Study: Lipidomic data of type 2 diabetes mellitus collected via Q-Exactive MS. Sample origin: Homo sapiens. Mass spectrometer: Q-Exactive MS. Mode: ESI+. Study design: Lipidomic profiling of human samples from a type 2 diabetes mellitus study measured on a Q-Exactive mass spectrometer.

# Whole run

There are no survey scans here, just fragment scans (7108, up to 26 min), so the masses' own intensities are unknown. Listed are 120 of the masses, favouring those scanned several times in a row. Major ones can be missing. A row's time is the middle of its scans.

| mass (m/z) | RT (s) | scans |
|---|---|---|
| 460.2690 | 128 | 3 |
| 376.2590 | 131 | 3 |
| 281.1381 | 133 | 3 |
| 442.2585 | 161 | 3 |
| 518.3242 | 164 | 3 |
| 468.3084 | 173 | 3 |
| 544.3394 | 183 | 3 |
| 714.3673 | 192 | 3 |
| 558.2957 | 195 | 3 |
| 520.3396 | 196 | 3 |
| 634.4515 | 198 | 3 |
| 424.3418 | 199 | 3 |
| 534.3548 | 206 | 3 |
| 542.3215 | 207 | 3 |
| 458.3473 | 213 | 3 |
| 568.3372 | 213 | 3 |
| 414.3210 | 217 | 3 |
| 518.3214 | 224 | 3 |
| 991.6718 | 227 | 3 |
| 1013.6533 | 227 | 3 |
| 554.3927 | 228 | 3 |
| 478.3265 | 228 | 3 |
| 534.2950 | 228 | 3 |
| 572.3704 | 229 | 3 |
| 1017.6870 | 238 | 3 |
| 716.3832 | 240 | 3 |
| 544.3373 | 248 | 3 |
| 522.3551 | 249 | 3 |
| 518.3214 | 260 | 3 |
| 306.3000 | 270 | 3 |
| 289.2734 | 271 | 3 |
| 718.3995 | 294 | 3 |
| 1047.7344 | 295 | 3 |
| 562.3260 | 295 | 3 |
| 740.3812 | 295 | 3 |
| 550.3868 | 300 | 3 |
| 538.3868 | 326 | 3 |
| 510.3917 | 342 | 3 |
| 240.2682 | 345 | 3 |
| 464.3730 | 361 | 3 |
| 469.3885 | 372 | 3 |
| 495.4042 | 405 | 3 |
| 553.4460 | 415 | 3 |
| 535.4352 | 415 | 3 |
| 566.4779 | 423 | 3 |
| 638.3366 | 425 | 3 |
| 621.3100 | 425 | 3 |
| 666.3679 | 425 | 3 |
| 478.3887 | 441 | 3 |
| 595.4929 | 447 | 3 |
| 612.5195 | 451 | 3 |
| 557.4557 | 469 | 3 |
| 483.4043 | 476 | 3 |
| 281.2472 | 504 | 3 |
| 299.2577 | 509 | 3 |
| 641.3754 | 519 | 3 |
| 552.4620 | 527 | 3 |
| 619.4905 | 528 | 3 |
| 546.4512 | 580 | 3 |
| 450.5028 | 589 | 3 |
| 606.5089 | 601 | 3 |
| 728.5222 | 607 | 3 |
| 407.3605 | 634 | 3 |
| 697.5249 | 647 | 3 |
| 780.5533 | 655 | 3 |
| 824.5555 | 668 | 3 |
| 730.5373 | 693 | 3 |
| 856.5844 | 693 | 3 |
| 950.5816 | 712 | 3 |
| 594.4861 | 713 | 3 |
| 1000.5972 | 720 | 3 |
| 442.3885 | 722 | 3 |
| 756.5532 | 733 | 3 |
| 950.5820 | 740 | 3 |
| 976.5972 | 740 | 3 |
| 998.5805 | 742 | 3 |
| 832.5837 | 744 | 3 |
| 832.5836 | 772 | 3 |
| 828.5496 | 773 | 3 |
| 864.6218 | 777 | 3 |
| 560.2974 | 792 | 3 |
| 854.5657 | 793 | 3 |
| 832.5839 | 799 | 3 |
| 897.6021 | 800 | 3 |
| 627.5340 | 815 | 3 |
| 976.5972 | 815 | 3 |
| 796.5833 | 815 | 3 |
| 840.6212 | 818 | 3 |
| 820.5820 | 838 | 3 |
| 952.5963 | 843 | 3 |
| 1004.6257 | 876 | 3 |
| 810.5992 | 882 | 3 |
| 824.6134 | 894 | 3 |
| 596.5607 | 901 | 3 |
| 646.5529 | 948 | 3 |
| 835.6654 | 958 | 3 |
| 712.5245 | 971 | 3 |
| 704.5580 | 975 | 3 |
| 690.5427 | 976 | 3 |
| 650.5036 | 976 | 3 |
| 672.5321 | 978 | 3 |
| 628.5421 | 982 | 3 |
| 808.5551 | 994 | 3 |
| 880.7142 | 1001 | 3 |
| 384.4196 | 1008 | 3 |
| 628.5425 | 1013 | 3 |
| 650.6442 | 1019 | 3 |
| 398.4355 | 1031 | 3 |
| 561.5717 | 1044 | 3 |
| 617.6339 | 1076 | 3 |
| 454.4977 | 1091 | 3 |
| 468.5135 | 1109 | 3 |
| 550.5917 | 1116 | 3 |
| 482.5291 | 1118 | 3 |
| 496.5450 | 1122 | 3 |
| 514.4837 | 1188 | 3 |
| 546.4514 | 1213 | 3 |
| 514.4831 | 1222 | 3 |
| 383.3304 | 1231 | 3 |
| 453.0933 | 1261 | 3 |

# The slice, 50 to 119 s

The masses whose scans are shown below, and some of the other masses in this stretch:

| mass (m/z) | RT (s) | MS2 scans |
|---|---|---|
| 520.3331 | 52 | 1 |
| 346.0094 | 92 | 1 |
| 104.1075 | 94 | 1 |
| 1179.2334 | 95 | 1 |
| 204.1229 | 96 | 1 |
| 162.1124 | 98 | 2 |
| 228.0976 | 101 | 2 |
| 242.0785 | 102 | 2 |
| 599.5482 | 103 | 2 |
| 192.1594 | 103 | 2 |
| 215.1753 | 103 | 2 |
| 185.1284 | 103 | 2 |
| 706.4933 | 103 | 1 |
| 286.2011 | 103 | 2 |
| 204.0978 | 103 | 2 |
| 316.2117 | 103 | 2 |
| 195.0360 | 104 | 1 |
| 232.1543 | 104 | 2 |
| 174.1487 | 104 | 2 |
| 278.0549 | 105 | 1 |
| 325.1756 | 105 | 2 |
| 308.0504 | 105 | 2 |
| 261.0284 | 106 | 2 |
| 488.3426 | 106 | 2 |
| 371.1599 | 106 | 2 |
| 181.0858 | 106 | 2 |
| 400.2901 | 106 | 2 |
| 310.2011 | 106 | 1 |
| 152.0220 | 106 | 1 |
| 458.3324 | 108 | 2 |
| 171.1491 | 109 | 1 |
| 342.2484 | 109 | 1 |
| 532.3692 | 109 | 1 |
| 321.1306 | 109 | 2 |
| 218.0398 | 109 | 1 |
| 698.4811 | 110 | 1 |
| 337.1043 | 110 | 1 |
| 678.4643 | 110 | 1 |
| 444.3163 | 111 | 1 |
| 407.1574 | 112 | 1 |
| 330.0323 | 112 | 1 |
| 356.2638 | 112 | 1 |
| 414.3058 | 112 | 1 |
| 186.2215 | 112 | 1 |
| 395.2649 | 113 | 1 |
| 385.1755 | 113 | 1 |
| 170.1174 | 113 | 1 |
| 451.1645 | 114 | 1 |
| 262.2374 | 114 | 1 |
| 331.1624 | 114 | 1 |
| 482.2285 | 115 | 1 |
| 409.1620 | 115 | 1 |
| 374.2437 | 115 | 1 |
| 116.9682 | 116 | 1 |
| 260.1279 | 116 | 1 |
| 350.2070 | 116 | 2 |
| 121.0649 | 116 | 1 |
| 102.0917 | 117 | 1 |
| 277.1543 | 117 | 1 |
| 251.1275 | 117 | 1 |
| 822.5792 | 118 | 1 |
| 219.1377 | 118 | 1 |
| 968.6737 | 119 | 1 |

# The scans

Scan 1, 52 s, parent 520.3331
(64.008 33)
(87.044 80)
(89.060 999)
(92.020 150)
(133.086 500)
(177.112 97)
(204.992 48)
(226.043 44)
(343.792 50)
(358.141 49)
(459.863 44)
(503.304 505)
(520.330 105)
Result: Best ion formula, uncertain: C22H50NO12+. The call may need more than this one scan. Estimated probability 0.59.
Possible structures for C22H46O12 [M+NH4]+ (probability):
undecaethylene glycol, OCCOCCOCCOCCOCCOCCOCCOCCOCCOCCOCCO (0.44)
something else (0.56)
Annotated peaks:
87.044 C4H7O2+
89.060 C4H9O2+
133.086 C6H13O3+
177.112 C8H17O4+
520.330 C22H50NO12+ precursor

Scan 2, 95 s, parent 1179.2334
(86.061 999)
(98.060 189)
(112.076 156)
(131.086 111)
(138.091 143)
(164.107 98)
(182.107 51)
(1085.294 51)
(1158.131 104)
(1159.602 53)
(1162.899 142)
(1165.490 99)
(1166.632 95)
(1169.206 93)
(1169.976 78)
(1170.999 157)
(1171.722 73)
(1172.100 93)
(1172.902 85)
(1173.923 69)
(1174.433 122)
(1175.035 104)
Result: Fragments with one fitting formula: 164.107 C10H14NO+, 138.091 C8H12NO+, 131.086 C10H11+, 112.076 C6H10NO+, 98.060 C5H8NO+, 86.061 C4H8NO+. No confident formula. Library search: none.

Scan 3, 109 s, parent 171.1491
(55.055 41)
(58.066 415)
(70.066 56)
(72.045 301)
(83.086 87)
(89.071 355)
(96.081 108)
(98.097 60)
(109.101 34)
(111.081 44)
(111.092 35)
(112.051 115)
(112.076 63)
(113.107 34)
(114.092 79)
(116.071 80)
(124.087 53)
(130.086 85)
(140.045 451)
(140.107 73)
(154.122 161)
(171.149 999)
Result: Likely formula C9H18N2O ([M+H]+, ion C9H19N2O+). Estimated probability 0.82.
Possible structures for C9H18N2O [M+H]+ (probability):
6-amino-N-cyclopropylhexanamide, NCCCCCC(=O)NC1CC1 (0.45)
6-amino-N-prop-2-enylhexanamide, C=CCNC(=O)CCCCCN (0.03)
something else (0.52)
Annotated peaks:
55.055 C4H7+
58.066 C3H8N+
70.066 C4H8N+
72.045 C3H6NO+ loss of C6H13N
83.086 C6H11+ loss of C3H8N2O
89.071 C3H9N2O+ loss of C6H10
96.081 C6H10N+ loss of C3H9NO
98.097 C6H12N+ loss of C3H7NO
109.101 C8H13+ loss of CH6N2O
111.081 C7H11O+ loss of C2H8N2
111.092 C6H11N2+ loss of C3H8O
112.076 C6H10NO+ loss of C3H9N
113.107 C6H13N2+ loss of C3H6O
114.092 C6H12NO+ loss of C3H7N
140.107 C8H14NO+ loss of CH5N
154.122 C9H16NO+ loss of NH3
171.149 C9H19N2O+ precursor

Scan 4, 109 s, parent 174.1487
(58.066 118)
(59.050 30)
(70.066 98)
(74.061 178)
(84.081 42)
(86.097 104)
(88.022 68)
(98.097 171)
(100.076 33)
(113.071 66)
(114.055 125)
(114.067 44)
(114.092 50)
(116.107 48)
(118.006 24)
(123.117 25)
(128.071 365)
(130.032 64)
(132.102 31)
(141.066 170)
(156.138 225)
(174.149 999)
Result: Ion formula C9H20NO2+; adduct and structure open. Estimated probability 0.99.
Annotated peaks:
58.066 C3H8N+
59.050 C3H7O+
70.066 C4H8N+
74.061 C3H8NO+
84.081 C5H10N+ loss of C4H10O2
86.097 C5H12N+ loss of C4H8O2
98.097 C6H12N+ loss of C3H8O2
100.076 C5H10NO+ loss of C4H10O
114.092 C6H12NO+ loss of C3H8O
116.107 C6H14NO+ loss of C3H6O
132.102 C6H14NO2+ loss of C3H6
156.138 C9H18NO+ loss of H2O
174.149 C9H20NO2+ precursor

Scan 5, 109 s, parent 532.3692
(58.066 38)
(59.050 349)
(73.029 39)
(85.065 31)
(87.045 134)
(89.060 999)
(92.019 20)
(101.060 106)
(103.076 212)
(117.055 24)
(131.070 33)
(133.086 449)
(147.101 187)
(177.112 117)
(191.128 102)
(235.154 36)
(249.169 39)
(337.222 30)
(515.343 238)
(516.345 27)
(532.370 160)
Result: Likely formula C24H50O11 ([M+NH4]+, ion C24H54NO11+). Estimated probability 0.88. Likely class: Organooxygen compounds.
Possible structures for C24H50O11 [M+NH4]+ (probability):
COCCOCCOCCOCCOCCOCCOCCOCCOCCOCCOC(C)C (0.17)
something else (0.83)
Annotated peaks:
59.050 C3H7O+
87.045 C4H7O2+
89.060 C4H9O2+
101.060 C5H9O2+
103.076 C5H11O2+
133.086 C6H13O3+
147.101 C7H15O3+
177.112 C8H17O4+
191.128 C9H19O4+
515.343 C24H51O11+ loss of NH3
532.370 C24H54NO11+ precursor

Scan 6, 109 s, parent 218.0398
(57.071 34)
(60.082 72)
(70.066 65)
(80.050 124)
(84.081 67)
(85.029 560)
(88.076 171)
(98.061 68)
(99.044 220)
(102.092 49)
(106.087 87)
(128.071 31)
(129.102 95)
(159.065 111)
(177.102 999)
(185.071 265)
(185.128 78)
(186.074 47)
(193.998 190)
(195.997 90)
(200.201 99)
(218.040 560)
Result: No confident formula. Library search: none.

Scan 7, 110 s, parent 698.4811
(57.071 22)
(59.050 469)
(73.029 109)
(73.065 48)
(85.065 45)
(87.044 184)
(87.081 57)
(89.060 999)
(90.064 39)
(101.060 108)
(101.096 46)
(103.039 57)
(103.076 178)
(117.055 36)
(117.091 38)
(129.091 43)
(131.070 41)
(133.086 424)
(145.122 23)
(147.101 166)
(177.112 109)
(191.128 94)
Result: Fragments with one fitting formula: 133.086 C6H13O3+, 103.076 C5H11O2+, 103.039 C4H7O3+, 101.060 C5H9O2+, 89.060 C4H9O2+, 87.081 C5H11O+, 87.044 C4H7O2+, 73.029 C3H5O2+. No confident formula. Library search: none.

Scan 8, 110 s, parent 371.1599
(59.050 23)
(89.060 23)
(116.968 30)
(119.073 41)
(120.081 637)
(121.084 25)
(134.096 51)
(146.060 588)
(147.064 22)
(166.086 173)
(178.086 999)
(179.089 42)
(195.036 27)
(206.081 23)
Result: Likely COC(=O)NC(Cc1ccccc1)C(=O)NC(Cc1ccccc1)C(=O)O or a close isomer (C20H22N2O5, [M+H]+). Estimated probability 0.76. Likely class: Carboxylic acids and derivatives.
Annotated peaks:
120.081 C8H10N+
134.096 C9H12N+
146.060 C9H8NO+
166.086 C9H12NO2+
178.086 C10H12NO2+

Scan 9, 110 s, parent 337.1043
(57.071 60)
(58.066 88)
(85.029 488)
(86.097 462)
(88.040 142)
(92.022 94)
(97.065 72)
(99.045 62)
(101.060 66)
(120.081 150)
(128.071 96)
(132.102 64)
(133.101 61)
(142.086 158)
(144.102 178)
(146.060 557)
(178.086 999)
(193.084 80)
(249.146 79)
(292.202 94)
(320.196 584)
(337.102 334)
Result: Fragments with one fitting formula: 144.102 C7H14NO2+, 142.086 C7H12NO2+, 133.101 C10H13+, 132.102 C6H14NO2+, 128.071 C6H10NO2+, 120.081 C8H10N+, 101.060 C5H9O2+, 99.045 C5H7O2+, 97.065 C6H9O+, 88.040 C3H6NO2+, 86.097 C5H12N+, 85.029 C4H5O2+. No confident formula. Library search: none.

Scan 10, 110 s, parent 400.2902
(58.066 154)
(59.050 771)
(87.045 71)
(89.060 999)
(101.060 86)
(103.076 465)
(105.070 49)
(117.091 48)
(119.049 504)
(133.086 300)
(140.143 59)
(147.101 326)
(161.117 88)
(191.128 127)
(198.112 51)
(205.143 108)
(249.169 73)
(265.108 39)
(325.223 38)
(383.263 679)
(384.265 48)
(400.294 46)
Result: Likely formula C18H38O8 ([M+NH4]+, ion C18H42NO8+). Estimated probability 0.81. Likely class: Organooxygen compounds.
Annotated peaks:
59.050 C3H7O+
87.045 C4H7O2+
89.060 C4H9O2+
101.060 C5H9O2+
103.076 C5H11O2+
105.070 C8H9+
117.091 C6H13O2+
119.049 C8H7O+
133.086 C6H13O3+
147.101 C7H15O3+
161.117 C8H17O3+
191.128 C9H19O4+
198.112 C10H16NO3+
205.143 C10H21O4+
400.294 C18H42NO8+ precursor

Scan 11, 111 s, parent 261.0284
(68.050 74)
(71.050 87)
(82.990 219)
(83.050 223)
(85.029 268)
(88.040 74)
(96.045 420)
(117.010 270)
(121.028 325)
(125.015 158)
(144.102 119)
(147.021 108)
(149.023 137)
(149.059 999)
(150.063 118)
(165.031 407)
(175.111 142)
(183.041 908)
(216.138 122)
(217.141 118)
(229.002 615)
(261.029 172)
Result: Losses from the precursor: CH4O to 229.002. Fragments with one fitting formula: 149.023 C8H5O3+, 121.028 C7H5O2+, 96.045 C5H6NO+, 88.040 C3H6NO2+, 85.029 C4H5O2+, 83.050 C5H7O+. No confident formula. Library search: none.

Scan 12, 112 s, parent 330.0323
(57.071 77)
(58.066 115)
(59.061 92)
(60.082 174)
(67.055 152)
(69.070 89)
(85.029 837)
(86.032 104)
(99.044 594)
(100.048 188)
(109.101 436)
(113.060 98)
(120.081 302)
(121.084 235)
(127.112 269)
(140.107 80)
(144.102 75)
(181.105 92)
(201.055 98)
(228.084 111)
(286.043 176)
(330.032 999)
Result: Best structure, with high confidence: Clopidogrel carboxylic acid, O=C(O)C(c1ccccc1Cl)N1CCc2sccc2C1 (C15H14ClNO2S, [M+Na]+). Estimated probability 0.92. Likely class: Carboxylic acids and derivatives. Another ion of the same compound would help confirm this.
Annotated peaks:
57.071 C4H9+
58.066 C3H8N+
60.082 C3H10N+
67.055 C5H7+
69.070 C5H9+
85.029 C4H5O2+
99.044 C5H7O2+
113.060 C6H9O2+
120.081 C8H10N+
286.043 C14H14ClNNaS+ loss of CO2
330.032 C15H14ClNNaO2S+ precursor

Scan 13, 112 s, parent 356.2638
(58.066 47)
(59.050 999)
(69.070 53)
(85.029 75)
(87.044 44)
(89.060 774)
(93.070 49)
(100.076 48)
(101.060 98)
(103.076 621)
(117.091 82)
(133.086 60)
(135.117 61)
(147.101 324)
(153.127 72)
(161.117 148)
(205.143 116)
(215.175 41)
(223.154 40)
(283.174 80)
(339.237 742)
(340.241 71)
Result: Likely formula C16H34O7 ([M+NH4]+, ion C16H38NO7+). Estimated probability 0.92. Likely class: Organooxygen compounds.
Annotated peaks:
59.050 C3H7O+
69.070 C5H9+
85.029 C4H5O2+
87.044 C4H7O2+
89.060 C4H9O2+
93.070 C7H9+
101.060 C5H9O2+
103.076 C5H11O2+
117.091 C6H13O2+
133.086 C6H13O3+
135.117 C10H15+
147.101 C7H15O3+
153.127 C10H17O+
161.117 C8H17O3+
223.154 C10H23O5+

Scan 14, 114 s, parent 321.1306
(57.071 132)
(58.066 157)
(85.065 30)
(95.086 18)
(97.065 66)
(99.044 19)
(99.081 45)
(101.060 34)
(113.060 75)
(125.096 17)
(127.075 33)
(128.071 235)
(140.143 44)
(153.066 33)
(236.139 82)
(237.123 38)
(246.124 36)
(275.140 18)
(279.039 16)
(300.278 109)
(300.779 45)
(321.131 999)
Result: Best ion formula, uncertain: C12H26KO7+. Another ion of the same compound would help confirm this.

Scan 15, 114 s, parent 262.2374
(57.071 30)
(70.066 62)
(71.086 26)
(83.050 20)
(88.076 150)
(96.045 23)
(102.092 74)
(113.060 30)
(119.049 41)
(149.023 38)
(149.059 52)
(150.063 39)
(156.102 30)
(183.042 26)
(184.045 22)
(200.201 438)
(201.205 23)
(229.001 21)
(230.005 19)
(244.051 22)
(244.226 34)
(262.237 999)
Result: Tentatively 2-[2-(2-hydroxyethoxy)ethyl-octylamino]ethanol, CCCCCCCCN(CCO)CCOCCO (C14H31NO3, [M+H]+). Estimated probability 0.66. Likely class: Organonitrogen compounds.
Possible structures for C14H31NO3 [M+H]+ (probability):
2-[2-(2-hydroxyethoxy)ethyl-octylamino]ethanol, CCCCCCCCN(CCO)CCOCCO (0.66)
something else (0.34)
Annotated peaks:
57.071 C4H9+
70.066 C4H8N+
71.086 C5H11+
83.050 C5H7O+
88.076 C4H10NO+
102.092 C5H12NO+
113.060 C6H9O2+
200.201 C12H26NO+ loss of C2H6O2
262.237 C14H32NO3+ precursor

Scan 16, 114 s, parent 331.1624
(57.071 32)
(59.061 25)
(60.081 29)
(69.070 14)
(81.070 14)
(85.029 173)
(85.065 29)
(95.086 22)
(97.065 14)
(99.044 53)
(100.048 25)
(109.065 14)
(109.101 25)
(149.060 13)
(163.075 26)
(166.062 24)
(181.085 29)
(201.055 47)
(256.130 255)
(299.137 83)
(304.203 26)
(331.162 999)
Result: Losses from the precursor: CH4O to 299.137. Fragments with one fitting formula: 109.101 C8H13+, 109.065 C7H9O+, 99.044 C5H7O2+, 97.065 C6H9O+, 95.086 C7H11+, 85.065 C5H9O+, 85.029 C4H5O2+, 81.070 C6H9+, 69.070 C5H9+. No confident formula. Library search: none.

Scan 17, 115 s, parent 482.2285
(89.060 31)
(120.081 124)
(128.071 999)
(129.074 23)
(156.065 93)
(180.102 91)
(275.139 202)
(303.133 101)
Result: Likely formula C26H31N3O6 ([M+H]+, ion C26H32N3O6+). Estimated probability 0.78. Likely class: Carboxylic acids and derivatives.
Annotated peaks:
120.081 C8H10N+
128.071 C6H10NO2+
156.065 C7H10NO3+
180.102 C10H14NO2+

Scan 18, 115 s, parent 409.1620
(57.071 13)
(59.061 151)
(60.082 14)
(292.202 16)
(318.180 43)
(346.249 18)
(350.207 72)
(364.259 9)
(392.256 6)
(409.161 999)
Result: Ion formula C22H26NaO6+; adduct and structure open. Another ion of the same compound would help confirm this.

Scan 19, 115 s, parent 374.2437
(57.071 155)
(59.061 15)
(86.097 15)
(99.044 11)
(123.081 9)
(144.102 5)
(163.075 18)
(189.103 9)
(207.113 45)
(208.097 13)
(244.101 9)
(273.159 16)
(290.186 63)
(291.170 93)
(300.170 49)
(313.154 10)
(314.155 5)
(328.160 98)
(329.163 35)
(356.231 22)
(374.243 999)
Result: Fragments with one fitting formula: 123.081 C8H11O+, 99.044 C5H7O2+, 86.097 C5H12N+. No confident formula. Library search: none.

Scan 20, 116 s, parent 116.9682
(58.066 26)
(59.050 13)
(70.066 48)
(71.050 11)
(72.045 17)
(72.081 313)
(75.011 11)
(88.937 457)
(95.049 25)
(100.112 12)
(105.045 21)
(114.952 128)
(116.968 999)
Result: Reads as inorganic or metal-containing ion. Estimated probability 0.80.

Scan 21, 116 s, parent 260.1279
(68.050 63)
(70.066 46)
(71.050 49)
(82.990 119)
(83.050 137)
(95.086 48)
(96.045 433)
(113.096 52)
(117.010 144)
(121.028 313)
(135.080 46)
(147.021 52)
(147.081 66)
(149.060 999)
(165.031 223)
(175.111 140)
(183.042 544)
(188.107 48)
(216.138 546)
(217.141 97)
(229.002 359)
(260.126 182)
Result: Ion formula C15H18NO3+; adduct and structure open. Estimated probability 0.97.
Annotated peaks:
68.050 C4H6N+
70.066 C4H8N+
71.050 C4H7O+
83.050 C5H7O+
95.086 C7H11+
96.045 C5H6NO+
113.096 C7H13O+
121.028 C7H5O2+
135.080 C9H11O+
147.081 C10H11O+
149.060 C9H9O2+
175.111 C12H15O+ loss of C3H3NO2
188.107 C12H14NO+ loss of C3H4O2
216.138 C14H18NO+ loss of CO2

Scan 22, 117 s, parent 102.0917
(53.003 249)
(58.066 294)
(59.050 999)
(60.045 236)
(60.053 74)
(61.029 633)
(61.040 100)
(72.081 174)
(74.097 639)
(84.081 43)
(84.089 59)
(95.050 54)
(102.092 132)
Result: Best ion formula, uncertain: C5H12NO+. Estimated probability 0.90.
Annotated peaks:
58.066 C3H8N+ loss of C2H4O
59.050 C3H7O+ loss of C2H5N
60.045 C2H6NO+ loss of C3H6
72.081 C4H10N+ loss of CH2O
74.097 C4H12N+ loss of CO
84.081 C5H10N+ loss of H2O
102.092 C5H12NO+ precursor

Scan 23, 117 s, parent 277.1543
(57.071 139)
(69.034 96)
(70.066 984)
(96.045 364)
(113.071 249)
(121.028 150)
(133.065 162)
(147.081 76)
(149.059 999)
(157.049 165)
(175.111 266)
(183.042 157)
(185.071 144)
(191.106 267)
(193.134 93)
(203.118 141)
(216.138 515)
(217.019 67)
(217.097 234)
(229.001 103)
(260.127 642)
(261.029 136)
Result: Ion formula C15H21N2O3+; adduct and structure open. Estimated probability 0.92.
Annotated peaks:
57.071 C4H9+
69.034 C4H5O+
70.066 C4H8N+
96.045 C5H6NO+
113.071 C5H9N2O+
121.028 C7H5O2+
133.065 C9H9O+
147.081 C10H11O+
149.059 C9H9O2+
175.111 C12H15O+
191.106 C12H15O2+ loss of C3H6N2O
193.134 C11H17N2O+ loss of C4H4O2
203.118 C12H15N2O+ loss of C3H6O2
216.138 C14H18NO+ loss of CH3NO2
217.097 C12H13N2O2+ loss of C3H8O

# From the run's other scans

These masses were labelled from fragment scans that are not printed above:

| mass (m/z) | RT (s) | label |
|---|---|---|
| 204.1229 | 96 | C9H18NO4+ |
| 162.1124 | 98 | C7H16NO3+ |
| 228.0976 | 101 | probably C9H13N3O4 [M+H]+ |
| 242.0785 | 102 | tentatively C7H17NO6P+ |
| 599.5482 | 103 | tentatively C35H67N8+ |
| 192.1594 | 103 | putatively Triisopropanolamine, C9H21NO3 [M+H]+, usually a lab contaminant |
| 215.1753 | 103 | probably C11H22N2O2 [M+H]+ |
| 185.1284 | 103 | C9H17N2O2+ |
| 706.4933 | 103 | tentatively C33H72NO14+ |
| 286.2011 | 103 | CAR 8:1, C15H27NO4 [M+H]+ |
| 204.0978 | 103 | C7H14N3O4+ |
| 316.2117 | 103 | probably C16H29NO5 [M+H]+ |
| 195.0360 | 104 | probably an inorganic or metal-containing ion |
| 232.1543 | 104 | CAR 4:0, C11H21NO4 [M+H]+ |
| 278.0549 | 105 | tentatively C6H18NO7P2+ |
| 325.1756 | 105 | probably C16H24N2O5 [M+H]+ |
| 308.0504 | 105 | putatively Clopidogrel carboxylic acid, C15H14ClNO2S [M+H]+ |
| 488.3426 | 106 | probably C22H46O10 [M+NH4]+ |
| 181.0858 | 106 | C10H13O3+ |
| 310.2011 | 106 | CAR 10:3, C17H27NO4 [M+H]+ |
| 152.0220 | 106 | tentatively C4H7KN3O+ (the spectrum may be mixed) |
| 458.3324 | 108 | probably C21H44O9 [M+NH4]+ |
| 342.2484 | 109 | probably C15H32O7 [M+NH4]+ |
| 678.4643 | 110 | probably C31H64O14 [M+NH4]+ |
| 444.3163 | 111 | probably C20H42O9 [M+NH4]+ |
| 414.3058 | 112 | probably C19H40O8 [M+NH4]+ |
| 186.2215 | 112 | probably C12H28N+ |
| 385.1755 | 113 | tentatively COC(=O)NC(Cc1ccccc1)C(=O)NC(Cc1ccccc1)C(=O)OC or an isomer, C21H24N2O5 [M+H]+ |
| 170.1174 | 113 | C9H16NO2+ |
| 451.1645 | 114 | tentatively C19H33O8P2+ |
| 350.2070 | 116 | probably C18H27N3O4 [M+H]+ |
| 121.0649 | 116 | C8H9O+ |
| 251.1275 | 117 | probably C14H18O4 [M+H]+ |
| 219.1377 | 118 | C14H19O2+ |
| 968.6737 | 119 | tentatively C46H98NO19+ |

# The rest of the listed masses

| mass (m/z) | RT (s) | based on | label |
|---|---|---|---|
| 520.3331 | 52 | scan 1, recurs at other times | tentatively C22H50NO12+ (perhaps background, or a peak's tail) |
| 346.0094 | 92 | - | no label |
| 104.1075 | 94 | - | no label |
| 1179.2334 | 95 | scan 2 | no label |
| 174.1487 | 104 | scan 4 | C9H20NO2+ |
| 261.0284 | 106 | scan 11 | no label |
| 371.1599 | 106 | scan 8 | likely COC(=O)NC(Cc1ccccc1)C(=O)NC(Cc1ccccc1)C(=O)O or an isomer, C20H22N2O5 [M+H]+ |
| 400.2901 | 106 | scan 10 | probably C18H38O8 [M+NH4]+ |
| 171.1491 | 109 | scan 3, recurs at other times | probably C9H18N2O [M+H]+ (perhaps background, or a peak's tail) |
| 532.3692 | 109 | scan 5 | probably C24H50O11 [M+NH4]+ |
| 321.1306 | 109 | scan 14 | tentatively C12H26KO7+ |
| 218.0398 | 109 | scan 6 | no label |
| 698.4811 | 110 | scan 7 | no label |
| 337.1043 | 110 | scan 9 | no label |
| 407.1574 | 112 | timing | probably [M+Na]+ of the molecule that gives 385.1755 (C21H24N2O5) |
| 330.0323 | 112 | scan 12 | likely Clopidogrel carboxylic acid, C15H14ClNO2S [M+Na]+ |
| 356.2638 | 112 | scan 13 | probably C16H34O7 [M+NH4]+ |
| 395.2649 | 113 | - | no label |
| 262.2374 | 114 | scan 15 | tentatively 2-[2-(2-hydroxyethoxy)ethyl-octylamino]ethanol, C14H31NO3 [M+H]+, usually a lab contaminant |
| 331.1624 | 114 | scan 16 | no label |
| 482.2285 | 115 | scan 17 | probably C26H31N3O6 [M+H]+ |
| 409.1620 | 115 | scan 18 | probably C22H26NaO6+ |
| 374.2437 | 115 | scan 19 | no label |
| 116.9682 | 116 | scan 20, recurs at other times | probably an inorganic or metal-containing ion (perhaps background, or a peak's tail) |
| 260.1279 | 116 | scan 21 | C15H18NO3+ |
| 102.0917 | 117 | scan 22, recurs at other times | tentatively C5H12NO+ (perhaps background, or a peak's tail) |
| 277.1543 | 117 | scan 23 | C15H21N2O3+ |
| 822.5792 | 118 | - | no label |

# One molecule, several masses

- At 113 s, 2 masses probably come from one molecule, tentatively COC(=O)NC(Cc1ccccc1)C(=O)NC(Cc1ccccc1)C(=O)OC or an isomer (C21H24N2O5): 385.1755 [M+H]+ and 407.1574 [M+Na]+.